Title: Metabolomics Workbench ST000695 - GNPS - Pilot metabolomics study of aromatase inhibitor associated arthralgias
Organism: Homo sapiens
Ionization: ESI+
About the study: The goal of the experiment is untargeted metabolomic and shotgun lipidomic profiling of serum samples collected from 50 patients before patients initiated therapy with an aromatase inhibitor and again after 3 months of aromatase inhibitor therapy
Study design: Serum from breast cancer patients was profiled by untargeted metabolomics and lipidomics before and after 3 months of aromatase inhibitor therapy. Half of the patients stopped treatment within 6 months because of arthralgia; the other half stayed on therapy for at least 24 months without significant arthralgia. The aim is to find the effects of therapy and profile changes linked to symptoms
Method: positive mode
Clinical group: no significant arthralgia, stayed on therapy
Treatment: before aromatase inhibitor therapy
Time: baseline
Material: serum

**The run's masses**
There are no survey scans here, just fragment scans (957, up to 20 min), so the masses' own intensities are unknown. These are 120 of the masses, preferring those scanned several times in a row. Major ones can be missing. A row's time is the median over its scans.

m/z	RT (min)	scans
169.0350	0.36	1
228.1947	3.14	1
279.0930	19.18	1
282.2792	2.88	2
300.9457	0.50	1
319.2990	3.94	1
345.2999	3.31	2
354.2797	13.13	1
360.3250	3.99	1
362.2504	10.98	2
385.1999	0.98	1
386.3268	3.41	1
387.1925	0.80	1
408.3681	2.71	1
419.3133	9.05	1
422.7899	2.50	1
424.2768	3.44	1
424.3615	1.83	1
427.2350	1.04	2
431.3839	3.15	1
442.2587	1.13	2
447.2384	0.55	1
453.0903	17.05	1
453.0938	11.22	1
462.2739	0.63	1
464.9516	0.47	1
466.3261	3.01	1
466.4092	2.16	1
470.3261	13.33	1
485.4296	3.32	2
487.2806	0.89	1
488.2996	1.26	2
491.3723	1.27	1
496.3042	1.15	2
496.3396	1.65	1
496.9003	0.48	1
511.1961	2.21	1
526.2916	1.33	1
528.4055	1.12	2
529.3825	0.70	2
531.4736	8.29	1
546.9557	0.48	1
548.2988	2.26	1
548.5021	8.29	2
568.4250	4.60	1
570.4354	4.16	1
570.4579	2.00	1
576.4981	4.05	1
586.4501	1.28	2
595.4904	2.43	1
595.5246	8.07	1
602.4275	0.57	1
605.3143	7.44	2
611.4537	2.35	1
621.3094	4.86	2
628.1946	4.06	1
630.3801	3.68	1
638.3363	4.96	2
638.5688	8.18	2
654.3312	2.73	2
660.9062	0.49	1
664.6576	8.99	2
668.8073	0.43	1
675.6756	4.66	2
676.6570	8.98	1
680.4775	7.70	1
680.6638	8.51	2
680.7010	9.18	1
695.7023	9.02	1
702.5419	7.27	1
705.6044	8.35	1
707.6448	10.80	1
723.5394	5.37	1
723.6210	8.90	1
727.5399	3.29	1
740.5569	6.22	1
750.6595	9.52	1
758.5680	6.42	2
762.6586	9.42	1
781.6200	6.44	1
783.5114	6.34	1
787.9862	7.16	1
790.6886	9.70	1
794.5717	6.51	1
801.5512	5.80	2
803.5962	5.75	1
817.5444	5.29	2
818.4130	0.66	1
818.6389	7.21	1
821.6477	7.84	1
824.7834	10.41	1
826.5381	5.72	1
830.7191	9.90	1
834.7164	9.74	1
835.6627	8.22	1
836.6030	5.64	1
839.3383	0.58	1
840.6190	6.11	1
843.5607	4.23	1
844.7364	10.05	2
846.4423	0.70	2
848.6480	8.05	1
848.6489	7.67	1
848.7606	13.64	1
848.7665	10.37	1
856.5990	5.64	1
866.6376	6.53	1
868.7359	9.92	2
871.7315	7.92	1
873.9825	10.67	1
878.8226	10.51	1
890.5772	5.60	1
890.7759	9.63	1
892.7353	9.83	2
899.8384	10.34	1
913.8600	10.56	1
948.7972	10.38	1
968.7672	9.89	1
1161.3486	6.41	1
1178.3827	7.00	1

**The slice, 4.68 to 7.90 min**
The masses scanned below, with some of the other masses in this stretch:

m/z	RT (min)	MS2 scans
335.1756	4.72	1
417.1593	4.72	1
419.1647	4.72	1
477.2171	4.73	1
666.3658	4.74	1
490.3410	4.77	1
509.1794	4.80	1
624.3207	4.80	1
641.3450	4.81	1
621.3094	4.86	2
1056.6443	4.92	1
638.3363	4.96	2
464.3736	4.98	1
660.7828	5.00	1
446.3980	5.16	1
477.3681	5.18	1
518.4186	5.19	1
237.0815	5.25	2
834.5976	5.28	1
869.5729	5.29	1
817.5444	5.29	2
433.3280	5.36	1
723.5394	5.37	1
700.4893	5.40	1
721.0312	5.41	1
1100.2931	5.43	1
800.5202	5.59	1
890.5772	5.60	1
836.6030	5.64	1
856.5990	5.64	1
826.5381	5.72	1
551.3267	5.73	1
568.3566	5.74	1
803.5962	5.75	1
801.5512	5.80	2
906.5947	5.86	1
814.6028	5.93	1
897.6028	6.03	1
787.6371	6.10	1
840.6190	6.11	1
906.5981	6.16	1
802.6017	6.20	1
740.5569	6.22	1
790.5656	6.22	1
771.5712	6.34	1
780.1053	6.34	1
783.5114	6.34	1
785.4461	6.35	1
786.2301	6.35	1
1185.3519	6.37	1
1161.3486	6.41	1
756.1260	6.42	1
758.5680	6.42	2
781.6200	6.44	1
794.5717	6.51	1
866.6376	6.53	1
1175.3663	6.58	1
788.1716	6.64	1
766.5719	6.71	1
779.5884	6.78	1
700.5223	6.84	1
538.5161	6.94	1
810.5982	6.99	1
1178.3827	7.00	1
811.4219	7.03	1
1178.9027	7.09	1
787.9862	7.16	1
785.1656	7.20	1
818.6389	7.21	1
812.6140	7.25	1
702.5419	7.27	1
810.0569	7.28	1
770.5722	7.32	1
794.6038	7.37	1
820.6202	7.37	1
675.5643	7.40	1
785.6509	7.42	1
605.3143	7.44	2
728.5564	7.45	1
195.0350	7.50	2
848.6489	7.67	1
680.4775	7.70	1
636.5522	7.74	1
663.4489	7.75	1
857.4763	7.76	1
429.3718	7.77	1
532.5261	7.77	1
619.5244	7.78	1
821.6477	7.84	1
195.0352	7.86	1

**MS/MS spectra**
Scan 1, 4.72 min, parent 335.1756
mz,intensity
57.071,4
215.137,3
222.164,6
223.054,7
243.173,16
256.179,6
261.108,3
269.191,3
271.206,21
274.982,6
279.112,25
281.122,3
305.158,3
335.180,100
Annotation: Best ion formula, uncertain: C19H28O3P+. Possibly formed in the source.

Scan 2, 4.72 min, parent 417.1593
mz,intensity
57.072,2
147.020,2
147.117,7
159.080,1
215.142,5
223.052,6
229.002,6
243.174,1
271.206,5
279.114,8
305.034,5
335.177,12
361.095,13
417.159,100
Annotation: Likely CC(C)(C)c1ccc(OP2OCC3(COP(O)OC3)CO2)c(C(C)(C)C)c1 (C19H30O6P2, [M+H]+).
Fragment ions:
- 147.020: C5H8O3P+
- 147.117: C11H15+
- 159.080: C11H11O+
- 215.142: C15H19O+
- 229.002: C5H11O6P2+ from *OP1OCC2(COP(O)OC2)CO1
- 243.174: C17H23O+
- 305.034: C11H15O6P2+
- 335.177: C19H28O3P+
- 361.095: C15H23O6P2+
- 417.159: C19H31O6P2+ precursor
Chance of each structure for C19H30O6P2 [M+H]+:
- CC(C)(C)c1ccc(OP2OCC3(COP(O)OC3)CO2)c(C(C)(C)C)c1: 79%
- something else: 21%

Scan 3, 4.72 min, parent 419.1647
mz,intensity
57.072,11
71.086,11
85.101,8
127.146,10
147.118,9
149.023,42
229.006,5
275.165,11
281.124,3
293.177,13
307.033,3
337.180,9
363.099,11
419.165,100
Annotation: By mass alone: 147.118 C11H15+, 85.101 C6H13+, 71.086 C5H11+.

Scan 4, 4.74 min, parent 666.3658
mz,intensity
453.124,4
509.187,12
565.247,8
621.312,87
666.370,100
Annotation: Candidate ion formulas, none certain: C31H56NO14+, score 0.27. Losses from the precursor: C2H7N to 621.312.

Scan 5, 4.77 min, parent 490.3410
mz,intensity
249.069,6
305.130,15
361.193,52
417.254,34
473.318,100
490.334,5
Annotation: Best ion formula, uncertain: C29H49NO3P+. Likely class: Benzene and substituted derivatives.
Fragment ions:
- 305.130: C17H22O3P+
- 361.193: C21H30O3P+
- 417.254: C25H38O3P+
- 473.318: C29H46O3P+

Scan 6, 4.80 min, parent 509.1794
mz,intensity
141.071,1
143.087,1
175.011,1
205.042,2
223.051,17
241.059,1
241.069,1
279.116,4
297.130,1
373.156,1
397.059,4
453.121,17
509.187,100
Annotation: Reads as metal adduct ion.

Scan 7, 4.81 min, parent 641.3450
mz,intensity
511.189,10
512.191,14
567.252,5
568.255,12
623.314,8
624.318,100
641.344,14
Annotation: Candidate ion formulas, none certain: C39H46N4NaO3+, score 0.17. Losses from the precursor: NH3 to 624.318.

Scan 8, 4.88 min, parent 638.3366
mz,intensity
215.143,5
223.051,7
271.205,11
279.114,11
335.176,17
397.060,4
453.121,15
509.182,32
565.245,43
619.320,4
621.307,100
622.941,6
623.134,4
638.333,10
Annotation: Best ion formula, uncertain: C33H54NO7P2+.
Fragment ions:
- 215.143: C15H19O+
- 271.205: C19H27O+
- 397.060: C17H19O7P2+
- 453.121: C21H27O7P2+
- 509.182: C25H35O7P2+
- 565.245: C29H43O7P2+
- 621.307: C33H51O7P2+
- 638.333: C33H54NO7P2+ precursor
Chance of each structure for C33H50O7P2 [M+NH4]+:
- CC(C)(C)c1ccc(OP2OCC3(CO2)COP(=O)(Oc2ccc(C(C)(C)C)cc2C(C)(C)C)OC3)c(C(C)(C)C)c1: 39%
- something else: 61%

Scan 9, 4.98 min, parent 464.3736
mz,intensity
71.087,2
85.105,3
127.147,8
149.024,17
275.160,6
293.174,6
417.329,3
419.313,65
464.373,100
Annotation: Best ion formula, uncertain: C28H50NO4+.
Fragment ions:
- 127.147: C9H19+
- 149.024: C8H5O3+
- 293.174: C17H25O4+
- 419.313: C26H43O4+
- 464.373: C28H50NO4+ precursor

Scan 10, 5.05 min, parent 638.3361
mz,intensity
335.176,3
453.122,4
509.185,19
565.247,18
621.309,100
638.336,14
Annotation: Best ion formula, uncertain: C33H54NO7P2+.
Fragment ions:
- 453.122: C21H27O7P2+
- 509.185: C25H35O7P2+
- 565.247: C29H43O7P2+
- 621.309: C33H51O7P2+
- 638.336: C33H54NO7P2+ precursor
Chance of each structure for C33H50O7P2 [M+NH4]+:
- CC(C)(C)c1ccc(OP2OCC3(CO2)COP(=O)(Oc2ccc(C(C)(C)C)cc2C(C)(C)C)OC3)c(C(C)(C)C)c1: 39%
- something else: 61%

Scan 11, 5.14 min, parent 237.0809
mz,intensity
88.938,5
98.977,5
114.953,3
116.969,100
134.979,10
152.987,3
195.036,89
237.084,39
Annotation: Reads as inorganic or metal-containing ion.

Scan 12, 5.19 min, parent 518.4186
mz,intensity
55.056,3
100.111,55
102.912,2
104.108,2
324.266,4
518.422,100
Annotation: Candidate ion formulas, none certain: C32H56NO4+, score 0.55. Under C32H56NO4+: peaks explained: 104.108 C5H14NO+, 100.111 C6H14N+.

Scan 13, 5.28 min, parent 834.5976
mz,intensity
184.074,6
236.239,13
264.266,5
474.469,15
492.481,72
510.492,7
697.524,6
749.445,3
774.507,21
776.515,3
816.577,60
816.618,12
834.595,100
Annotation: A weak lead: Hex2Cer 32:1;O2, C44H83NO13, [M+H]+.
Fragment ions:
- 236.239: C16H30N+
- 264.266: C18H34N+
- 474.469: C32H60NO+
- 492.481: C32H62NO2+
- 510.492: C32H64NO3+
- 697.524: C40H73O9+
- 816.577: C44H82NO12+
- 834.595: C44H84NO13+ precursor

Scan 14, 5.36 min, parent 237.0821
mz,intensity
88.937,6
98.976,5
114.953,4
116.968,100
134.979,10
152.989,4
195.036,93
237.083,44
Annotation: Reads as inorganic or metal-containing ion.

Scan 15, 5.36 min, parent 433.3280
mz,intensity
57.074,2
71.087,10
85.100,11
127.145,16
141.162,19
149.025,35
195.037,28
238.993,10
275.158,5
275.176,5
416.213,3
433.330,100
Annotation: Ion formula C27H45O4+; adduct and structure open. This scan alone may not settle the call.

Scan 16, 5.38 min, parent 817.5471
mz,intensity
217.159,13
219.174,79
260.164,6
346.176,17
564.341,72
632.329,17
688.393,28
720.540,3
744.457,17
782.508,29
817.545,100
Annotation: Likely formula C48H69N3O7 ([M+NH4]+, ion C48H73N4O7+).
Fragment ions:
- 217.159: C15H21O+
- 219.174: C15H23O+
- 260.164: C16H22NO2+
- 346.176: C18H24N3O4+
- 564.341: C33H46N3O5+
- 632.329: C36H46N3O7+
- 688.393: C40H54N3O7+
- 744.457: C44H62N3O7+
- 782.508: C48H68N3O6+
- 817.545: C48H73N4O7+ precursor
Chance of each structure for C48H69N3O7 [M+NH4]+:
- CC(C)(C)c1cc(Cn2c(=O)n(Cc3cc(C(C)(C)C)c(O)c(C(C)(C)C)c3)c(=O)n(C(O)c3cc(C(C)(C)C)c(O)c(C(C)(C)C)c3)c2=O)cc(C(C)(C)C)c1O (in silico): 12%
- CC(C)(C)c1cc(Cn2c(=O)n(Cc3cc(C(C)(C)C)c(O)c(C(C)(C)C)c3)c(=O)n(Cc3cc(C(C)(C)C)c(O)c(C(C)(C)CO)c3)c2=O)cc(C(C)(C)C)c1O (in silico): 4%
- something else: 84%

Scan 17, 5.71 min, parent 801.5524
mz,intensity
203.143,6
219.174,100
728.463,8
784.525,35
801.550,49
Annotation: [M+NH4]+ of C48H69N3O6; best candidate, uncertain: Irganox 3114, CC(C)(C)c1cc(Cn2c(=O)n(Cc3cc(C(C)(C)C)c(O)c(C(C)(C)C)c3)c(=O)n(Cc3cc(C(C)(C)C)c(O)c(C(C)(C)C)c3)c2=O)cc(C(C)(C)C)c1O. Likely class: Benzene and substituted derivatives.
Fragment ions:
- 203.143: C14H19O+
- 219.174: C15H23O+
- 728.463: C44H62N3O6+
- 784.525: C48H70N3O6+
- 801.550: C48H73N4O6+ precursor
Chance of each structure for C48H69N3O6 [M+NH4]+:
- Irganox 3114, CC(C)(C)c1cc(Cn2c(=O)n(Cc3cc(C(C)(C)C)c(O)c(C(C)(C)C)c3)c(=O)n(Cc3cc(C(C)(C)C)c(O)c(C(C)(C)C)c3)c2=O)cc(C(C)(C)C)c1O: 66%
- something else: 34%

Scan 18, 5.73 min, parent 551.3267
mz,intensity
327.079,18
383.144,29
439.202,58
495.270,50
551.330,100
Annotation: [M+H]+ of C34H47O4P; best candidate, uncertain: bis(2,4-ditert-butylphenyl) phenyl phosphate, CC(C)(C)c1ccc(OP(=O)(Oc2ccccc2)Oc2ccc(C(C)(C)C)cc2C(C)(C)C)c(C(C)(C)C)c1. Likely class: Organic phosphoric acids and derivatives.
Fragment ions:
- 327.079: C18H16O4P+
- 383.144: C22H24O4P+
- 439.202: C26H32O4P+
- 551.330: C34H48O4P+ precursor
Chance of each structure for C34H47O4P [M+H]+:
- bis(2,4-ditert-butylphenyl) phenyl phosphate, CC(C)(C)c1ccc(OP(=O)(Oc2ccccc2)Oc2ccc(C(C)(C)C)cc2C(C)(C)C)c(C(C)(C)C)c1: 55%
- something else: 45%

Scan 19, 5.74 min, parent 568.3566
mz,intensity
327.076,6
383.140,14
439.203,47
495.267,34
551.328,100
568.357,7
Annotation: Appears at about the same time as scan 18, and together they fit one molecule, C34H47O4P, as [M+H]+ there and [M+NH4]+ here. The ion is then C34H51NO4P+.
Fragment ions:
- 327.076: C18H16O4P+
- 383.140: C22H24O4P+
- 439.203: C26H32O4P+
- 495.267: C30H40O4P+
- 551.328: C34H48O4P+
- 568.357: C34H51NO4P+ precursor
Chance of each structure for C34H47O4P [M+NH4]+:
- bis(2,4-ditert-butylphenyl) phenyl phosphate, CC(C)(C)c1ccc(OP(=O)(Oc2ccccc2)Oc2ccc(C(C)(C)C)cc2C(C)(C)C)c(C(C)(C)C)c1: 22%
- CC(C)(C)c1ccc(OP(=O)(Oc2ccc(C(C)(C)C)cc2)Oc2ccc(C(C)(C)C)cc2C(C)(C)C)cc1 (in silico): 12%
- something else: 66%

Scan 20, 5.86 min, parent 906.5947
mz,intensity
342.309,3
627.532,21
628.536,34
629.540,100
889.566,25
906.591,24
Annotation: Ion formula C47H87NO13P+; adduct and structure open. Likely class: Glycerophospholipids. What was isolated is the M+2 isotope of that ion.

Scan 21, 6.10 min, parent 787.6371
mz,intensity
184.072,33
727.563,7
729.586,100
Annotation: A weak lead: SM 39:2;O3, C44H87N2O7P, [M+H]+. This scan alone may not settle the call.
Fragment ions:
- 184.072: C5H15NO4P+
- 727.563: C42H80O7P+
- 729.586: C41H82N2O6P+

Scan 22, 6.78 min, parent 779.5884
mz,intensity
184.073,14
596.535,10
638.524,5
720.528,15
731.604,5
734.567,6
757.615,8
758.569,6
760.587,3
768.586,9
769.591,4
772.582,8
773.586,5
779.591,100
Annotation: A weak lead: PS O-35:1, C41H80NO9P, [M+NH4]+.
Fragment ions:
- 184.073: C5H15NO4P+
- 734.567: C40H81NO8P+
- 779.591: C41H84N2O9P+ precursor

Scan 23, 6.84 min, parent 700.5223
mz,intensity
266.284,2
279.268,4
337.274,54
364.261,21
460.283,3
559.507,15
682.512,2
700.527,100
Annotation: A weak lead: PE O-34:3, C39H74NO7P, [M+H]+.
Fragment ions:
- 279.268: C19H35O+
- 337.274: C21H37O3+
- 460.283: C23H43NO6P+
- 559.507: C37H67O3+
- 700.527: C39H75NO7P+ precursor

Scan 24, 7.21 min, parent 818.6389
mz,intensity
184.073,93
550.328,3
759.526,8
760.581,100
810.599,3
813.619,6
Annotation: Ion formula C47H90NNaO6P+; adduct and structure open. This ion alone may not settle the call.

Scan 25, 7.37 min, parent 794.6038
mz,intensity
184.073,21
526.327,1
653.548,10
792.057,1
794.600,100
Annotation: Probably PC O-38:5, C46H84NO7P, as [M+H]+.
Fragment ions:
- 184.073: C5H15NO4P+
- 794.600: C46H85NO7P+ precursor

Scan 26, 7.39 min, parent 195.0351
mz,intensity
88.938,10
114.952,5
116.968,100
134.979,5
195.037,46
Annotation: Reads as inorganic or metal-containing ion.

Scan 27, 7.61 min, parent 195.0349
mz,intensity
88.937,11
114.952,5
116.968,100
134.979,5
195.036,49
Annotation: Reads as inorganic or metal-containing ion.

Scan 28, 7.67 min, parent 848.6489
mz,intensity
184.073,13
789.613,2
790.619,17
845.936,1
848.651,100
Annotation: A weak lead: PC O-42:6, C50H90NO7P, [M+H]+. This scan alone may not settle the call.
Fragment ions:
- 184.073: C5H15NO4P+
- 789.613: C48H86O6P+
- 848.651: C50H91NO7P+ precursor

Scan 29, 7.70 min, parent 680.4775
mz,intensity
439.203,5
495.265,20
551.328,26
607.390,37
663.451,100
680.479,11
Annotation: [M+NH4]+ of C42H63O4P; probably Tris(2,4-di-tert-butylphenyl)phosphate, CC(C)(C)c1ccc(OP(=O)(Oc2ccc(C(C)(C)C)cc2C(C)(C)C)Oc2ccc(C(C)(C)C)cc2C(C)(C)C)c(C(C)(C)C)c1 or a near isomer. Likely class: Organic phosphoric acids and derivatives.
Fragment ions:
- 439.203: C26H32O4P+
- 495.265: C30H40O4P+
- 551.328: C34H48O4P+
- 607.390: C38H56O4P+
- 663.451: C42H64O4P+
- 680.479: C42H67NO4P+ precursor
Chance of each structure for C42H63O4P [M+NH4]+:
- Tris(2,4-di-tert-butylphenyl)phosphate, CC(C)(C)c1ccc(OP(=O)(Oc2ccc(C(C)(C)C)cc2C(C)(C)C)Oc2ccc(C(C)(C)C)cc2C(C)(C)C)c(C(C)(C)C)c1: 36%
- tris(3,5-ditert-butylphenyl) phosphate, CC(C)(C)c1cc(OP(=O)(Oc2cc(C(C)(C)C)cc(C(C)(C)C)c2)Oc2cc(C(C)(C)C)cc(C(C)(C)C)c2)cc(C(C)(C)C)c1: 4%
- something else: 60%

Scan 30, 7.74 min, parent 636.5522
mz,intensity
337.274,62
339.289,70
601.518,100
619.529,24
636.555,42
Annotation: Fragments are those of a diacylglycerol. Mass fits DG 18:1_18:2, C39H70O5, as [M+NH4]+. Chain lengths come from the fragments; sn-positions and double-bond positions are open.
Fragment ions:
- 337.274: C21H37O3+
- 339.289: C21H39O3+
- 601.518: C39H69O4+
- 619.529: C39H71O5+
- 636.555: C39H74NO5+ precursor

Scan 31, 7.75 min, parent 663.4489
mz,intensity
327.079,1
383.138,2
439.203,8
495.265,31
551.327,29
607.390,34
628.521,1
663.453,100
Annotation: Elutes with scan 29, and the two masses fit one molecule, C42H63O4P, as [M+NH4]+ there and [M+H]+ here. Putatively Tris(2,4-di-tert-butylphenyl)phosphate (C42H63O4P, [M+H]+): CC(C)(C)c1ccc(OP(=O)(Oc2ccc(C(C)(C)C)cc2C(C)(C)C)Oc2ccc(C(C)(C)C)cc2C(C)(C)C)c(C(C)(C)C)c1.
Fragment ions:
- 383.138: C22H24O4P+
- 439.203: C26H32O4P+
- 495.265: C30H40O4P+
- 551.327: C34H48O4P+
- 607.390: C38H56O4P+
- 663.453: C42H64O4P+ precursor

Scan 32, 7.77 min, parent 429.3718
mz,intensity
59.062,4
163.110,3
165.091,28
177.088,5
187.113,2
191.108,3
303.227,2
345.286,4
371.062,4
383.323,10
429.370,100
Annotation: Ion formula C29H49O2+; adduct and structure open. This scan alone may not settle the call.
Fragment ions:
- 163.110: C11H15O+
- 165.091: C10H13O2+
- 187.113: C13H15O+
- 191.108: C12H15O2+
- 429.370: C29H49O2+ precursor

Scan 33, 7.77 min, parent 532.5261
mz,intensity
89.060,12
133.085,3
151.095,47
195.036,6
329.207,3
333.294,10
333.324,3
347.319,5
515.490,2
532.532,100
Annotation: Likely formula C32H66O4 ([M+NH4]+, ion C32H70NO4+).
Fragment ions:
- 151.095: C6H15O4+
- 347.319: C20H43O4+
- 532.532: C32H70NO4+ precursor
Chance of each structure for C32H66O4 [M+NH4]+:
- 2-[2-(2-hexacosoxyethoxy)ethoxy]ethanol, CCCCCCCCCCCCCCCCCCCCCCCCCCOCCOCCOCCO: 37%
- 1-[2-[2-(2-tridecoxyethoxy)ethoxy]ethoxy]tridecane, CCCCCCCCCCCCCOCCOCCOCCOCCCCCCCCCCCCC: 12%
- something else: 51%

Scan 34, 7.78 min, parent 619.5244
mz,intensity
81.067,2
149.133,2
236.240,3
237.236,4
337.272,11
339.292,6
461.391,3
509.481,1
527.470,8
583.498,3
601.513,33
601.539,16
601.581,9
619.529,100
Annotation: Comes out with scan 30, and together they fit one molecule, C39H70O5, as [M+NH4]+ there and [M+H]+ here. That would make the ion C39H71O5+.

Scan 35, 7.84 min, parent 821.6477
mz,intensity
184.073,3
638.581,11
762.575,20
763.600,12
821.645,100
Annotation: Probably SM 41:2;O2, C46H91N2O6P, as [M+Na]+.
Fragment ions:
- 762.575: C43H82NNaO6P+
- 763.600: C44H85NaO6P+
- 821.645: C46H91N2NaO6P+ precursor

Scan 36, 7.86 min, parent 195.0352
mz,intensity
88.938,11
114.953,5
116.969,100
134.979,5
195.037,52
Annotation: Reads as inorganic or metal-containing ion.

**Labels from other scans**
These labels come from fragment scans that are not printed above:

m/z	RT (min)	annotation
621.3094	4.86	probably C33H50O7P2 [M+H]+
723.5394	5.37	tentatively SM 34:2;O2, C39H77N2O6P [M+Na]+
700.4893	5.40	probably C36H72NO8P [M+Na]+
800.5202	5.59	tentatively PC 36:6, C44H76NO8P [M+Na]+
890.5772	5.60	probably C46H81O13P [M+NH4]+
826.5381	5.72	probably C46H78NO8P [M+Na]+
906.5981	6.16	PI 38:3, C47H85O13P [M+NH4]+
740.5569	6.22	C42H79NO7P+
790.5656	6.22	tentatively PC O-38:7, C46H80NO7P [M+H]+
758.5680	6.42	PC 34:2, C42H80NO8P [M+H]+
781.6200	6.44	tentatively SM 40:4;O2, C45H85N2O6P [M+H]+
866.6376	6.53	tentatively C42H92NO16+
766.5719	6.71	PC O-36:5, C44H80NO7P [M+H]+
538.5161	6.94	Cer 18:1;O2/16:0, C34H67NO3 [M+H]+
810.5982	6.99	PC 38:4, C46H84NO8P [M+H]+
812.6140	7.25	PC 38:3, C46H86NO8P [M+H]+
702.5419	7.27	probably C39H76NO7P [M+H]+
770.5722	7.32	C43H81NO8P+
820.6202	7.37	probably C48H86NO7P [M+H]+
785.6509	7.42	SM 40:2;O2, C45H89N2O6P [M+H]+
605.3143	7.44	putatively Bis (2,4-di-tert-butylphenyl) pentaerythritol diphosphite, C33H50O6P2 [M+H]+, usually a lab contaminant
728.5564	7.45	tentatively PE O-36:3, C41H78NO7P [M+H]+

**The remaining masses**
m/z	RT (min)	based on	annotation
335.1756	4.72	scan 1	tentatively C19H28O3P+
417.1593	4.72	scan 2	likely CC(C)(C)c1ccc(OP2OCC3(COP(O)OC3)CO2)c(C(C)(C)C)c1, C19H30O6P2 [M+H]+, usually a lab contaminant
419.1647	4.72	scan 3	not assigned
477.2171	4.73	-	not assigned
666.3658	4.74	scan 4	not assigned
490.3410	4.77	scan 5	tentatively C29H49NO3P+
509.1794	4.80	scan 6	probably a metal adduct ion
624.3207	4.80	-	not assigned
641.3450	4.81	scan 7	not assigned
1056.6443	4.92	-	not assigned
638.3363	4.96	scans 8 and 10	tentatively C33H54NO7P2+
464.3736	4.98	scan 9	tentatively C28H50NO4+
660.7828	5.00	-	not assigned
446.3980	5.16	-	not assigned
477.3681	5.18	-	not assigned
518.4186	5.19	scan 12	not assigned
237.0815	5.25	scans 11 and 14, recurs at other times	probably an inorganic or metal-containing ion (perhaps background, or a peak's tail)
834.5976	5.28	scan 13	tentatively Hex2Cer 32:1;O2, C44H83NO13 [M+H]+
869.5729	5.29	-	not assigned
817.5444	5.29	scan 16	probably C48H69N3O7 [M+NH4]+
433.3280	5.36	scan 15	probably C27H45O4+
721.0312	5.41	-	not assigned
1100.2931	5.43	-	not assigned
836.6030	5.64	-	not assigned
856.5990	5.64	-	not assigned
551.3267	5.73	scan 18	tentatively bis(2,4-ditert-butylphenyl) phenyl phosphate, C34H47O4P [M+H]+, usually a lab contaminant
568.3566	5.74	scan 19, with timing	probably [M+NH4]+ of the molecule that gives 551.3267 (tentatively bis(2,4-ditert-butylphenyl) phenyl phosphate), usually a lab contaminant
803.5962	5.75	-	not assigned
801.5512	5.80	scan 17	tentatively Irganox 3114, C48H69N3O6 [M+NH4]+, usually a lab contaminant
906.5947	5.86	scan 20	perhaps an isotope peak of C47H87NO13P+
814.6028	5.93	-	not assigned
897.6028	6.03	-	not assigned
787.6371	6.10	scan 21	tentatively SM 39:2;O3, C44H87N2O7P [M+H]+
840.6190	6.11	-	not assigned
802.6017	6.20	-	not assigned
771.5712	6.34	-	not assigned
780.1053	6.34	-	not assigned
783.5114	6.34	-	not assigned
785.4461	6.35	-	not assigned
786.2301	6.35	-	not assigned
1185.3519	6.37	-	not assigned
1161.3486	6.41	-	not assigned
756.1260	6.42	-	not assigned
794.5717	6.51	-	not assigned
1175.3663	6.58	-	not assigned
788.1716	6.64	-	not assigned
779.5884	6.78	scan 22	tentatively PS O-35:1, C41H80NO9P [M+NH4]+
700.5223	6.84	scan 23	tentatively PE O-34:3, C39H74NO7P [M+H]+
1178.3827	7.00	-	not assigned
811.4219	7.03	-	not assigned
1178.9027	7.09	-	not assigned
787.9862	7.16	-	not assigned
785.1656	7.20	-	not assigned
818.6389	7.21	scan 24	probably C47H90NNaO6P+
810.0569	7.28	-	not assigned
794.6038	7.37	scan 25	likely PC O-38:5, C46H84NO7P [M+H]+
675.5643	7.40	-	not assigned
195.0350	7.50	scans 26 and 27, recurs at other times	probably an inorganic or metal-containing ion (perhaps background, or a peak's tail)
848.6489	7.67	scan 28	tentatively PC O-42:6, C50H90NO7P [M+H]+
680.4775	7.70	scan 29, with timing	probably [M+NH4]+ of the molecule that gives 663.4489 (putatively Tris(2,4-di-tert-butylphenyl)phosphate), usually a lab contaminant
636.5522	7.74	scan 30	DG 18:1_18:2, C39H70O5 [M+NH4]+
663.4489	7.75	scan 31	putatively Tris(2,4-di-tert-butylphenyl)phosphate, C42H63O4P [M+H]+, usually a lab contaminant
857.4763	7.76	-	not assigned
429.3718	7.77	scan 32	probably C29H49O2+
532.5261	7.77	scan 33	probably C32H66O4 [M+NH4]+
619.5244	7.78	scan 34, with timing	probably [M+H]+ of the molecule that gives 636.5522 (DG 18:1_18:2)
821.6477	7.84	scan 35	likely SM 41:2;O2, C46H91N2O6P [M+Na]+
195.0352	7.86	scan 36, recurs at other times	probably an inorganic or metal-containing ion (perhaps background, or a peak's tail)

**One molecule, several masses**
- At 5.73 min, 2 masses probably come from one molecule, tentatively bis(2,4-ditert-butylphenyl) phenyl phosphate (C34H47O4P), usually a lab contaminant: 551.3267 [M+H]+ and 568.3566 [M+NH4]+.
- At 7.74 min, 2 masses probably come from one molecule, DG 18:1_18:2 (C39H70O5): 636.5522 [M+NH4]+ and 619.5244 [M+H]+.
- At 7.75 min, 2 masses probably come from one molecule, putatively Tris(2,4-di-tert-butylphenyl)phosphate (C42H63O4P), usually a lab contaminant: 663.4489 [M+H]+ and 680.4775 [M+NH4]+.